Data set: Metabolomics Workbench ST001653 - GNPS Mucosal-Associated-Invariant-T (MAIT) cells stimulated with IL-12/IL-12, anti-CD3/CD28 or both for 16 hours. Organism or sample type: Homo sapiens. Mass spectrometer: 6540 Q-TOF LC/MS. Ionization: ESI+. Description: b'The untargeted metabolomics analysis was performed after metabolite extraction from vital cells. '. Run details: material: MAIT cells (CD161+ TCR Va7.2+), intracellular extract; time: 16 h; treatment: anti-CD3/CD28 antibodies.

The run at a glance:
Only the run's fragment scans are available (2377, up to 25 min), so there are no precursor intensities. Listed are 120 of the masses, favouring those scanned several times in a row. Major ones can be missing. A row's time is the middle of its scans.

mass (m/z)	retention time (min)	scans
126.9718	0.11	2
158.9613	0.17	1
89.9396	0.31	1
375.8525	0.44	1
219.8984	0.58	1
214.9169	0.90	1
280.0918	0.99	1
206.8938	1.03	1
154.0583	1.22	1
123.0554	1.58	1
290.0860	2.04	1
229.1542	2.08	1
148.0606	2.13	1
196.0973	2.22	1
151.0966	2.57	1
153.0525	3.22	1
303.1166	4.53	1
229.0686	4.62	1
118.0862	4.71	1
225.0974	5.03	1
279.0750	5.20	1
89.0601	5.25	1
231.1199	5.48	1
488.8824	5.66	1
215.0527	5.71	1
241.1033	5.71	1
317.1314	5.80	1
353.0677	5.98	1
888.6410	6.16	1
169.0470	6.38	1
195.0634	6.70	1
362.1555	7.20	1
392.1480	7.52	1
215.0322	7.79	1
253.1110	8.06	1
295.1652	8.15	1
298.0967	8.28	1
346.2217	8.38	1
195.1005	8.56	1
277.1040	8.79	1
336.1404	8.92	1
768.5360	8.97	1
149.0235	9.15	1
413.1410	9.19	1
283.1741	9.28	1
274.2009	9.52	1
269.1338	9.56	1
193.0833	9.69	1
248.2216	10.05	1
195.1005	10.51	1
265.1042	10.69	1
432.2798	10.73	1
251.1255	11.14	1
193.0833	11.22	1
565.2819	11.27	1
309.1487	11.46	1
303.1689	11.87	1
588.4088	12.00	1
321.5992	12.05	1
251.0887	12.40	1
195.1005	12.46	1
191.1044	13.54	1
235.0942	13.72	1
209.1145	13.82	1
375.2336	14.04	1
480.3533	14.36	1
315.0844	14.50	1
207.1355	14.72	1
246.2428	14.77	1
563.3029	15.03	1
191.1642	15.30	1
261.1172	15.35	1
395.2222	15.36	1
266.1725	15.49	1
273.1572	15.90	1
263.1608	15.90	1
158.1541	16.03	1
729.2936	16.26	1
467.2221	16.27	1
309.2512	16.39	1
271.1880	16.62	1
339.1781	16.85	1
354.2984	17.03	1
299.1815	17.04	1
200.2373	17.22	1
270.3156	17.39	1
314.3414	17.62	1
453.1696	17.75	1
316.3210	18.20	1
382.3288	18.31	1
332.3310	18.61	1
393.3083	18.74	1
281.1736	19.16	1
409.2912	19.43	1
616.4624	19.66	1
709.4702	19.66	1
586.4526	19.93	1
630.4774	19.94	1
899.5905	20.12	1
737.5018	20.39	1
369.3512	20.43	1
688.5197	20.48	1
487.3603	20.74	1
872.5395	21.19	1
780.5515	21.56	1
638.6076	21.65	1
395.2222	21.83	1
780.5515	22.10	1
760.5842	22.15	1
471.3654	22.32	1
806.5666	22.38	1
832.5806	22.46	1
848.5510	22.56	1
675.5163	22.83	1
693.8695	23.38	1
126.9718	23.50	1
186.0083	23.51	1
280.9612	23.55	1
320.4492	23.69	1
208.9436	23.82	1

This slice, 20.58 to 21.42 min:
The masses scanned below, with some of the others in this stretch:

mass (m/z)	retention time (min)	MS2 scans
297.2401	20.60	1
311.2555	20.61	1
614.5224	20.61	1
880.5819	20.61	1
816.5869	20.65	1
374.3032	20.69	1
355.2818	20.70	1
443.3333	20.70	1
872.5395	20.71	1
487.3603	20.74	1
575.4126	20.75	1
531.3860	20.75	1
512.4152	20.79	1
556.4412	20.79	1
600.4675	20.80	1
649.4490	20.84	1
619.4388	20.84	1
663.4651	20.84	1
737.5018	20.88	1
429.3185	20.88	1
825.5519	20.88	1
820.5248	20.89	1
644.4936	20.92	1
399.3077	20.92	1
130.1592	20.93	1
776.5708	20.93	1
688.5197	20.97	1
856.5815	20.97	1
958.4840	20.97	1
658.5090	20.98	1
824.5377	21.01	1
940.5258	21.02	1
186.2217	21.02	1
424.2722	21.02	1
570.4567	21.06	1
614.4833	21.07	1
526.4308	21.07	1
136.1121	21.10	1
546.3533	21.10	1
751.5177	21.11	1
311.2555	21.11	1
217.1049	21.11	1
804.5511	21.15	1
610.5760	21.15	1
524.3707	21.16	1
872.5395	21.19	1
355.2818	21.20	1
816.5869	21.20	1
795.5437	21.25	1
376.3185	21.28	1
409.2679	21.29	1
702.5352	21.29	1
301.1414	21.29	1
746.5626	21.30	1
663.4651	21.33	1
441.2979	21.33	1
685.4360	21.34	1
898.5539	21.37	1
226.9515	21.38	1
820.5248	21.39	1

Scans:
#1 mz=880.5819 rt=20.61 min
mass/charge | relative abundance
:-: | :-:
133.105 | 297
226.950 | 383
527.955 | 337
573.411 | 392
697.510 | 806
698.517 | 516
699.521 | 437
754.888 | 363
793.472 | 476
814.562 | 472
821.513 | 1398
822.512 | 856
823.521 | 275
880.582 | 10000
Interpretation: C50H84NNaO8P+; most likely C50H84NO8P as [M+Na]+. No structure assigned.

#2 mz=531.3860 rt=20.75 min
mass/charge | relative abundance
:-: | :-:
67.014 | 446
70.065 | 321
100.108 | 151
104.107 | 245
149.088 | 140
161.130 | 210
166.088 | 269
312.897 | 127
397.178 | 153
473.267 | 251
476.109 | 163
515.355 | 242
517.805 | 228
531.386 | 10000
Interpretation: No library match. No formula scored well. Fragments with one fitting formula: 104.107 C5H14NO+, 70.065 C4H8N+. Commonly read as 104.107 (choline), 70.065 (proline immonium), though other structures fit.

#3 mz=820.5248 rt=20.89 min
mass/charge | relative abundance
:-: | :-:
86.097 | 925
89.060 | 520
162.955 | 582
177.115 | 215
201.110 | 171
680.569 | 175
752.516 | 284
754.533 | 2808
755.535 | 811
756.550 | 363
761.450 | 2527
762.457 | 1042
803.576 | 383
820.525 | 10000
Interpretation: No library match. No formula scored well. Mass differences fit C3H9N to 761.450. Fragments with one fitting formula: 89.060 C4H9O2+, 86.097 C5H12N+. Commonly read as 89.060 (polyethylene glycol unit), 86.097 (leucine or isoleucine immonium), though other structures fit.

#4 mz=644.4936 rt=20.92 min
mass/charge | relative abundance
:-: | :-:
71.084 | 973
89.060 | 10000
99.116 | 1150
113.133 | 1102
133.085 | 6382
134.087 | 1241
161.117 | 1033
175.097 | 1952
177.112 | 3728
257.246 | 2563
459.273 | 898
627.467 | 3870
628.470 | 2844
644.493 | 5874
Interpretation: C32H70NO11+; most likely C32H66O11 as [M+NH4]+. No structure assigned.
Peaks: 644.493 = precursor; 627.467 = C32H67O11+ loss of NH3; 257.246 = C16H33O2+; 177.112 = C8H17O4+; 161.117 = C8H17O3+; 133.085 = C6H13O3+; 99.116 = C7H15+; 89.060 = C4H9O2+
Ranked candidates for C32H66O11 [M+NH4]+: CCCCCCCCCCCCOCCOCCOCCOCCOCCOCCOCCOCCOCCOCCO: 0.48; CCCCCCCOCCOCCOCCOCCOCCOCCOCCOCCOCCOCCOCCCCC: 0.08; CCCCCCOCCOCCOCCOCCOCCOCCOCCOCCOCCOCCOCCCCCC: 0.03; none of these: 0.41

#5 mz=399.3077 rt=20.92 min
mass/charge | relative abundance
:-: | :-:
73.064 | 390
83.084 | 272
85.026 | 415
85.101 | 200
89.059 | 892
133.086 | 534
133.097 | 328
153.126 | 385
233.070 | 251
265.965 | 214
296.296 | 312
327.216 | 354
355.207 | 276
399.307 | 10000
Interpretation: Best ion formula, uncertain: C21H44NaO5+.

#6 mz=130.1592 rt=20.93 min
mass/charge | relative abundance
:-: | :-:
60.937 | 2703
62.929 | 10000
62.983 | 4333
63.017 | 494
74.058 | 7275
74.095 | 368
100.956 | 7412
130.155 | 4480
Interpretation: Best ion formula, uncertain: C8H20N+. Much of the strong signal is not assigned to this ion.

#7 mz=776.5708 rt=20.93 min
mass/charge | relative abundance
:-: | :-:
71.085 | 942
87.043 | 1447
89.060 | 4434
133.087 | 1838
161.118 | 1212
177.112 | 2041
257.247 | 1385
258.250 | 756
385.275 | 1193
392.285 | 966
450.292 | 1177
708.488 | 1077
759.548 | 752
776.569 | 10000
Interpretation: [M+NH4]+ of C38H78O14; a weak lead is CCCCCCCCCCCCOCCOCCOCCOCCOCCOCCOCCOCCOCCOCCOCCOCCOCCO or something close to it.
Peaks: 776.569 = precursor; 759.548 = C38H79O14+ loss of NH3; 385.275 = C25H37O3+; 257.247 = C16H33O2+; 177.112 = C8H17O4+; 161.118 = C8H17O3+; 89.060 = C4H9O2+; 87.043 = C4H7O2+; 71.085 = C5H11+

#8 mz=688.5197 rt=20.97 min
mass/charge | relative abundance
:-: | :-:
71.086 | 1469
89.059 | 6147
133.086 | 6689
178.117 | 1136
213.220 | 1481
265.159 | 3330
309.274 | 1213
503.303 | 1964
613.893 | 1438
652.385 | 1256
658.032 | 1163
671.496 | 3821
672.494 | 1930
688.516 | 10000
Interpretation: [M+NH4]+ of C34H70O12; a weak lead is CCCCCCCCCCCCOCCOCCOCCOCCOCCOCCOCCOCCOCCOCCOCCO or something close to it. Class: Organooxygen compounds.
Peaks: 688.516 = precursor; 671.496 = C34H71O12+ loss of NH3; 265.159 = C19H21O+; 213.220 = C14H29O+; 133.086 = C6H13O3+; 89.059 = C4H9O2+; 71.086 = C5H11+
Ranked candidates for C34H70O12 [M+NH4]+: CCCCCCCCCCCCOCCOCCOCCOCCOCCOCCOCCOCCOCCOCCOCCO: 0.38; CCCCCCCOCCOCCOCCOCCOCCOCCOCCOCCOCCOCCOCCOCCCCC: 0.10; CCCCCCCCCOCCOCCOCCOCCOCCOCCOCCOCCOCCOCCOCCOCCC: 0.05; CCCCCCOCCOCCOCCOCCOCCOCCOCCOCCOCCOCCOCCOCCCCCC: 0.03; none of these: 0.44

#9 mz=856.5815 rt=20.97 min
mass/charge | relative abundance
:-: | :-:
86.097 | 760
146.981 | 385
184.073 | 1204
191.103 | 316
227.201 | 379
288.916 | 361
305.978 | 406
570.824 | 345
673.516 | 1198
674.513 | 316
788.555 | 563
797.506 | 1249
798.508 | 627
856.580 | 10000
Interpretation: Best ion formula, uncertain: C48H84NNaO8P+. Class: Glycerophospholipids.
Peaks: 856.580 = precursor; 798.508 = C44H74NNaO8P+ loss of C4H10; 797.506 = C45H75NaO8P+ loss of C3H9N; 305.978 = C10H6NNaO7P+; 227.201 = C14H27O2+; 146.981 = C2H5NaO4P+; 86.097 = C5H12N+

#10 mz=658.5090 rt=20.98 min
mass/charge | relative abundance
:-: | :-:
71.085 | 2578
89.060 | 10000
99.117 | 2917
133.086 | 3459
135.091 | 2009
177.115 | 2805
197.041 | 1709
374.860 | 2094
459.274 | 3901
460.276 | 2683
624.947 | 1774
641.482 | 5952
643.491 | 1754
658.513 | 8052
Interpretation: Best ion formula, uncertain: C33H72NO11+. Class: Organooxygen compounds.
Peaks: 658.513 = precursor; 641.482 = C33H69O11+ loss of NH3; 460.276 = C19H42NO11+; 177.115 = C11H15NO+•; 133.086 = C6H13O3+; 99.117 = C7H15+; 89.060 = C4H9O2+; 71.085 = C5H11+

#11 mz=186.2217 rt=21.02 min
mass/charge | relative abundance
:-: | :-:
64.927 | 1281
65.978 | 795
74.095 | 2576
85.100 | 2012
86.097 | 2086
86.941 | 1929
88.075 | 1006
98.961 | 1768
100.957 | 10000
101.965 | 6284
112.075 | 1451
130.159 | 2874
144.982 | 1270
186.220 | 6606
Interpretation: Ion formula C12H28N+; adduct and structure open. Much of the strong signal is not assigned to this ion.

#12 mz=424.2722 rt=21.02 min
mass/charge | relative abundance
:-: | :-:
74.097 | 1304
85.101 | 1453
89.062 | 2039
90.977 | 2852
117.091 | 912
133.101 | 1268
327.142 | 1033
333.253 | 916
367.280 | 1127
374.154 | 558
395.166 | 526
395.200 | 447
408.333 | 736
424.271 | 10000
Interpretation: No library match. No formula scored well. Fragments with one fitting formula: 133.101 C10H13+, 85.101 C6H13+, 74.097 C4H12N+.

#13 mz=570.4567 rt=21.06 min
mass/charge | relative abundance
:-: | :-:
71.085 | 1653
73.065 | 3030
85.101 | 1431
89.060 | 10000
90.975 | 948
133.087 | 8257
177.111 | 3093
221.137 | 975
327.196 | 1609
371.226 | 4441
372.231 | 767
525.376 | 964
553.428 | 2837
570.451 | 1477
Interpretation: C29H64NO9+; most likely C29H60O9 as [M+NH4]+. No structure assigned. Class: Organooxygen compounds.
Peaks: 570.451 = precursor; 553.428 = C29H61O9+ loss of NH3; 371.226 = C16H35O9+; 177.111 = C8H17O4+; 133.087 = C6H13O3+; 89.060 = C4H9O2+; 85.101 = C6H13+; 73.065 = C4H9O+; 71.085 = C5H11+
Ranked candidates for C29H60O9 [M+NH4]+: CCCCCCCCCCCC(C)OCCOCCOCCOCCOCCOCCOCCOCCO: 0.26; CCCCCCCCCCCCCOCCOCCOCCOCCOCCOCCOCCOCCO: 0.14; CCCCCCCCCCC(CC)OCCOCCOCCOCCOCCOCCOCCOCCO (in silico): 0.04; CCCCCCC(CCCCCC)OCCOCCOCCOCCOCCOCCOCCOCCO (in silico): 0.03; none of these: 0.53

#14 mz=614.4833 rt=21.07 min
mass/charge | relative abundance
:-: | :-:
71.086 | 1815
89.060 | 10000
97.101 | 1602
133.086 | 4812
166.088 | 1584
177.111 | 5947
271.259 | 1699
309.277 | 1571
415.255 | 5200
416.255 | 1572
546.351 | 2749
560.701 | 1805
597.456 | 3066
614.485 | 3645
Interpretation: C31H68NO10+; most likely C31H64O10 as [M+NH4]+. No structure assigned. Class: Organooxygen compounds.
Peaks: 614.485 = precursor; 597.456 = C31H65O10+ loss of NH3; 415.255 = C18H39O10+; 177.111 = C8H17O4+; 133.086 = C6H13O3+; 97.101 = C7H13+; 89.060 = C4H9O2+; 71.086 = C5H11+
Ranked candidates for C31H64O10 [M+NH4]+: CCCCCCCCCCCCCOCCOCCOCCOCCOCCOCCOCCOCCOCCO: 0.20; none of these: 0.80

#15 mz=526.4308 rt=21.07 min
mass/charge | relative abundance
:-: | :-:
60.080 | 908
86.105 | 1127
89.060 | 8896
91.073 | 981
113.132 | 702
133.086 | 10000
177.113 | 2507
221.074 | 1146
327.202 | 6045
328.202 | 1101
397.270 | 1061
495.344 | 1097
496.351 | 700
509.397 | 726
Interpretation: C27H60NO8+; most likely C27H56O8 as [M+NH4]+. No structure assigned. Class: Organooxygen compounds.
Peaks: 327.202 = C14H31O8+; 113.132 = C8H17+
Ranked candidates for C27H56O8 [M+NH4]+: CCCCCCCCCCCCCOCCOCCOCCOCCOCCOCCOCCO: 0.19; CCCCCCCCCCCC(C)OCCOCCOCCOCCOCCOCCOCCO (in silico): 0.10; none of these: 0.71

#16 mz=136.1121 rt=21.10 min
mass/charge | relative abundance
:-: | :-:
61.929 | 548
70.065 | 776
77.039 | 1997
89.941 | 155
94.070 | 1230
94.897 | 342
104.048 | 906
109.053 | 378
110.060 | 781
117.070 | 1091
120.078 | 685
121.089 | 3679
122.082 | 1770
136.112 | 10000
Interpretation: Ion formula C9H14N+; adduct and structure open.

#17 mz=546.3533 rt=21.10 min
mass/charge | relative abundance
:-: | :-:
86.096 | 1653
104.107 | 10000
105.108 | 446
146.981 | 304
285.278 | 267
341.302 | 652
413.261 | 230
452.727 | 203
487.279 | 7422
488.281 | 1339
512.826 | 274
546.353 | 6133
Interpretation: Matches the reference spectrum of LPC 18:0: C26H54NO7P, ion [M+Na]+.
Peaks: 546.353 = precursor; 487.279 = C23H45NaO7P+ loss of C3H9N; 146.981 = C2H5NaO4P+; 104.107 = C5H14NO+; 86.096 = C5H12N+

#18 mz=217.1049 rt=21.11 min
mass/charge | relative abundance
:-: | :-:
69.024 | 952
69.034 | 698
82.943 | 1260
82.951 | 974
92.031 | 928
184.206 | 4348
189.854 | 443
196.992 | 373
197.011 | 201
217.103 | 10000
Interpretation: Reads as inorganic or metal-containing ion. This scan alone may not settle the call.

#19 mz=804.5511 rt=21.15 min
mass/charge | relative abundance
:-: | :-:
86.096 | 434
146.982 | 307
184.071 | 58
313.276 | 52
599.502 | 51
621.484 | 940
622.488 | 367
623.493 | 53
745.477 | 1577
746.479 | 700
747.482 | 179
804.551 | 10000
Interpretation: Ion formula C44H80NNaO8P+; adduct and structure open.
Peaks: 804.551 = precursor; 745.477 = C41H71NaO8P+ loss of C3H9N; 146.982 = C2H5NaO4P+; 86.096 = C5H12N+

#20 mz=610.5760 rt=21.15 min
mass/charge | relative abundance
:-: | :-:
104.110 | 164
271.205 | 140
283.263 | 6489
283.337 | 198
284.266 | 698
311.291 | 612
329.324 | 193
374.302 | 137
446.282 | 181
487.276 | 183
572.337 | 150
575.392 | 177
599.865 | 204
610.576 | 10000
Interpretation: Best ion formula, uncertain: C38H76NO4+. This scan alone may not settle the call.
Peaks: 610.576 = precursor; 283.263 = C18H35O2+

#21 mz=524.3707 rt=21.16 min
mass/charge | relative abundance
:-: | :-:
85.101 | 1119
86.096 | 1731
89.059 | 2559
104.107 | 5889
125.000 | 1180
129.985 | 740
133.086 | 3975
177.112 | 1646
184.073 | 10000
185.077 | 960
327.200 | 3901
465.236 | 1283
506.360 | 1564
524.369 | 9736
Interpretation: Appears at about the same time as scan 17, and together they fit one molecule, C26H54NO7P, as [M+Na]+ there and [M+H]+ here. Level 3: LPC 18:0 | C26H54NO7P | [M+H]+.
Peaks: 524.369 = precursor; 506.360 = C26H53NO6P+ loss of H2O; 184.073 = C5H15NO4P+; 125.000 = C2H6O4P+; 104.107 = C5H14NO+; 86.096 = C5H12N+; 85.101 = C6H13+

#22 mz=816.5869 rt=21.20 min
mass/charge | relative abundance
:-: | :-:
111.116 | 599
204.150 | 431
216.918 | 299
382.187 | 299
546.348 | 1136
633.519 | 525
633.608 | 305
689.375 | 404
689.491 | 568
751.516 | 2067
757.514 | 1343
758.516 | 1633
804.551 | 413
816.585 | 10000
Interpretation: Best ion formula, uncertain: C46H84NNaO7P+.

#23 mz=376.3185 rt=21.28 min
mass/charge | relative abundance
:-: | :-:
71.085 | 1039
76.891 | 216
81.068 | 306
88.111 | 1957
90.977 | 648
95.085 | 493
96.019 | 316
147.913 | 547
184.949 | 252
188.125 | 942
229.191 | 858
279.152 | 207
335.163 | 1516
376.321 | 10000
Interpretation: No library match. No formula scored well. Fragments with one fitting formula: 96.019 C3H2N3O+, 95.085 C7H11+, 71.085 C5H11+.

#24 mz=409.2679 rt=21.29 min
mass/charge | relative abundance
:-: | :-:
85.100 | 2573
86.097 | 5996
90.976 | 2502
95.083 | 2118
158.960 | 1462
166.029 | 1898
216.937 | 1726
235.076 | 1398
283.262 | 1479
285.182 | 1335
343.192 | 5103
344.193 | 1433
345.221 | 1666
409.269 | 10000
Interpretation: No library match. No formula scored well. Fragments with one fitting formula: 86.097 C5H12N+. Commonly read as 86.097 (leucine or isoleucine immonium), though other structures fit.

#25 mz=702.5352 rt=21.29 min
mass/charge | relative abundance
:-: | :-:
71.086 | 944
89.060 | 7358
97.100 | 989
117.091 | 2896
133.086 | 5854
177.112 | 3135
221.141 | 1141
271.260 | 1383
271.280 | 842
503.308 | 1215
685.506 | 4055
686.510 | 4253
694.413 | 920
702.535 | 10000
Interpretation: [M+NH4]+ of C35H72O12; a weak lead is CCCCCCCCCCCCCOCCOCCOCCOCCOCCOCCOCCOCCOCCOCCOCCO or something close to it. Class: Organooxygen compounds.
Peaks: 702.535 = precursor; 685.506 = C35H73O12+ loss of NH3; 503.308 = C22H47O12+; 221.141 = C13H19NO2+•; 177.112 = C8H17O4+; 133.086 = C6H13O3+; 117.091 = C6H13O2+; 89.060 = C4H9O2+; 71.086 = C5H11+
Ranked candidates for C35H72O12 [M+NH4]+: CCCCCCCCCCCCCOCCOCCOCCOCCOCCOCCOCCOCCOCCOCCOCCO: 0.41; CC(C)CCCCCCCCCCOCCOCCOCCOCCOCCOCCOCCOCCOCCOCCOCCO: 0.07; none of these: 0.52

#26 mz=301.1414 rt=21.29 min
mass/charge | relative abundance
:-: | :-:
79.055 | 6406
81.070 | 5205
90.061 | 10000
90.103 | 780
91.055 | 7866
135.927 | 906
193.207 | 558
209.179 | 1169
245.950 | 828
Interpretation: Best ion formula, uncertain: C16H22NaO4+. This scan alone may not settle the call.
Peaks: 91.055 = C7H7+; 81.070 = C6H9+; 79.055 = C6H7+
Ranked candidates for C16H22O4 [M+Na]+: diethyl 2-(1-phenylpropyl)propanedioate, CCOC(=O)C(C(=O)OCC)C(CC)c1ccccc1: 0.12; none of these: 0.88

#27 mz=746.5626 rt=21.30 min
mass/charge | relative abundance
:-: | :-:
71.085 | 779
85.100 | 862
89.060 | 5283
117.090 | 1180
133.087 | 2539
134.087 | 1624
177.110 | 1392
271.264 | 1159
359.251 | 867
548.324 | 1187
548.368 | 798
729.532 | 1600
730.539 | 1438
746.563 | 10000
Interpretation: Best ion formula, uncertain: C37H80NO13+.

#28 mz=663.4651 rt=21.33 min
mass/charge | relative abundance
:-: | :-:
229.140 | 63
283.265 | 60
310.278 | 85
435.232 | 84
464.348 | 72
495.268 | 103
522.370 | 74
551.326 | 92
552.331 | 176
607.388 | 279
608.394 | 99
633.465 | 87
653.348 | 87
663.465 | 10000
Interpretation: Best ion formula, uncertain: C33H68NaO11+. Another ion of the same compound would help confirm this.

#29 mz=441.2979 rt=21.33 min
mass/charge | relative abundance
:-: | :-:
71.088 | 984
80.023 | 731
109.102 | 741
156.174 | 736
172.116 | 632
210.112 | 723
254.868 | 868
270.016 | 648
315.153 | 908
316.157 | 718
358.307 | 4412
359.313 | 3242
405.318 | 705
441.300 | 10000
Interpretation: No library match. No formula scored well. Fragments with one fitting formula: 156.174 C10H22N+, 80.023 C3H2N3+.

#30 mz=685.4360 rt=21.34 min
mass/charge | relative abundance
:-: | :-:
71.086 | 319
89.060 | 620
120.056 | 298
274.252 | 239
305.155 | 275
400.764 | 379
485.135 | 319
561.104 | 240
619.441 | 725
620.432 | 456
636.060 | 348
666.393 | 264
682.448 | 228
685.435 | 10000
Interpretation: Best ion formula, uncertain: C42H63NaO4P+. Another ion of the same compound would help confirm this.

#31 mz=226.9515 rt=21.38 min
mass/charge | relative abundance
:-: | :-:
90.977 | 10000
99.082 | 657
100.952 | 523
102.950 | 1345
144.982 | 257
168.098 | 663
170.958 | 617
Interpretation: Reads as salt cluster ion.

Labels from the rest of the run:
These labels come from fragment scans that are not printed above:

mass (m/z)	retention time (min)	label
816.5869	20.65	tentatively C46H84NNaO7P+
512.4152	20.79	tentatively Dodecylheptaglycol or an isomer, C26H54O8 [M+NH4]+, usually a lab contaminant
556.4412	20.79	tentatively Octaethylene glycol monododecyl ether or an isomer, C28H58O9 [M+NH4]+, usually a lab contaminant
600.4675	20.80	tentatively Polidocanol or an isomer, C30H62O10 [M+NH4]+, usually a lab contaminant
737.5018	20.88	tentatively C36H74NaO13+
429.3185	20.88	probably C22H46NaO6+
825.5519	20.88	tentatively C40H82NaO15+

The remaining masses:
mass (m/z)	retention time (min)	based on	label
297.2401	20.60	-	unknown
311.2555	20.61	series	likely a PEG-type polymer or detergent, in a series with steps of C2H4O
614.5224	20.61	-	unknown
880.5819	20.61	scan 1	probably C50H84NO8P [M+Na]+
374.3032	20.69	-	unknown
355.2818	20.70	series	likely a PEG-type polymer or detergent, in a series with steps of C2H4O
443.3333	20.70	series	likely a PEG-type polymer or detergent, in a series with steps of C2H4O
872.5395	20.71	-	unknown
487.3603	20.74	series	likely a PEG-type polymer or detergent, in a series with steps of C2H4O
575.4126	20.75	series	likely a PEG-type polymer or detergent, in a series with steps of C2H4O
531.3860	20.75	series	likely a PEG-type polymer or detergent, in a series with steps of C2H4O
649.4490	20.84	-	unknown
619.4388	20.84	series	likely a PEG-type polymer or detergent, in a series with steps of C2H4O
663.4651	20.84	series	likely a PEG-type polymer or detergent, in a series with steps of C2H4O
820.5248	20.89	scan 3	unknown
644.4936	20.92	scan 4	probably C32H66O11 [M+NH4]+, in a PEG-type series, so probably a contaminant
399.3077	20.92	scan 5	tentatively C21H44NaO5+, in a PEG-type series, so probably a contaminant
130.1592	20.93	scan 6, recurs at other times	tentatively C8H20N+ (the spectrum may be mixed) (perhaps background, or a peak's tail)
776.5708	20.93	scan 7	tentatively CCCCCCCCCCCCOCCOCCOCCOCCOCCOCCOCCOCCOCCOCCOCCOCCOCCO or an isomer, C38H78O14 [M+NH4]+, usually a lab contaminant
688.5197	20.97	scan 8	tentatively CCCCCCCCCCCCOCCOCCOCCOCCOCCOCCOCCOCCOCCOCCOCCO or an isomer, C34H70O12 [M+NH4]+, usually a lab contaminant
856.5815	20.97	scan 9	tentatively C48H84NNaO8P+
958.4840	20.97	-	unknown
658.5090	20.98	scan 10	tentatively C33H72NO11+, in a PEG-type series, so probably a contaminant
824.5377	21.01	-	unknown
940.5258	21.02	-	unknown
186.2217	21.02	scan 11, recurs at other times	probably C12H28N+ (the spectrum may be mixed) (perhaps background, or a peak's tail)
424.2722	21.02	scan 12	unknown
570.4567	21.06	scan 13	probably C29H60O9 [M+NH4]+, in a PEG-type series, so probably a contaminant
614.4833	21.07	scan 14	probably C31H64O10 [M+NH4]+, in a PEG-type series, so probably a contaminant
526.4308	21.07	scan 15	probably C27H56O8 [M+NH4]+, in a PEG-type series, so probably a contaminant
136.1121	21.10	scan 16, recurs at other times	probably C9H14N+ (perhaps background, or a peak's tail)
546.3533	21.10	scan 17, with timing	probably [M+Na]+ of the molecule that gives 524.3707 (LPC 18:0)
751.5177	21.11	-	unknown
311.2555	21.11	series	likely a PEG-type polymer or detergent, in a series with steps of C2H4O
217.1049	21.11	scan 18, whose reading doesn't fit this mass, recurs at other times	unknown (perhaps background, or a peak's tail)
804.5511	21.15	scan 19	C44H80NNaO8P+
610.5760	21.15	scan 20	tentatively C38H76NO4+
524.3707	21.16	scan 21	LPC 18:0, C26H54NO7P [M+H]+
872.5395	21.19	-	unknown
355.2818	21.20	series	likely a PEG-type polymer or detergent, in a series with steps of C2H4O
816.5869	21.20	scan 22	tentatively C46H84NNaO7P+
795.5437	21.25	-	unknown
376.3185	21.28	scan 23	unknown
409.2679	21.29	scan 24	unknown
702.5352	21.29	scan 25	tentatively CCCCCCCCCCCCCOCCOCCOCCOCCOCCOCCOCCOCCOCCOCCOCCO or an isomer, C35H72O12 [M+NH4]+, usually a lab contaminant
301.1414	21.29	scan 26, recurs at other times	tentatively C16H22NaO4+ (perhaps background, or a peak's tail)
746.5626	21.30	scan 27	tentatively C37H80NO13+, in a PEG-type series, so probably a contaminant
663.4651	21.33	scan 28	tentatively C33H68NaO11+, in a PEG-type series, so probably a contaminant
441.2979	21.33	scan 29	unknown
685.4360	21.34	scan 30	tentatively C42H63NaO4P+
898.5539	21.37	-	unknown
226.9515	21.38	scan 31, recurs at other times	probably a salt cluster ion (perhaps background, or a peak's tail)
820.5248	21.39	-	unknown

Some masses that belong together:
- At 21.16 min, 2 masses probably come from one molecule, LPC 18:0 (C26H54NO7P): 524.3707 [M+H]+ and 546.3533 [M+Na]+.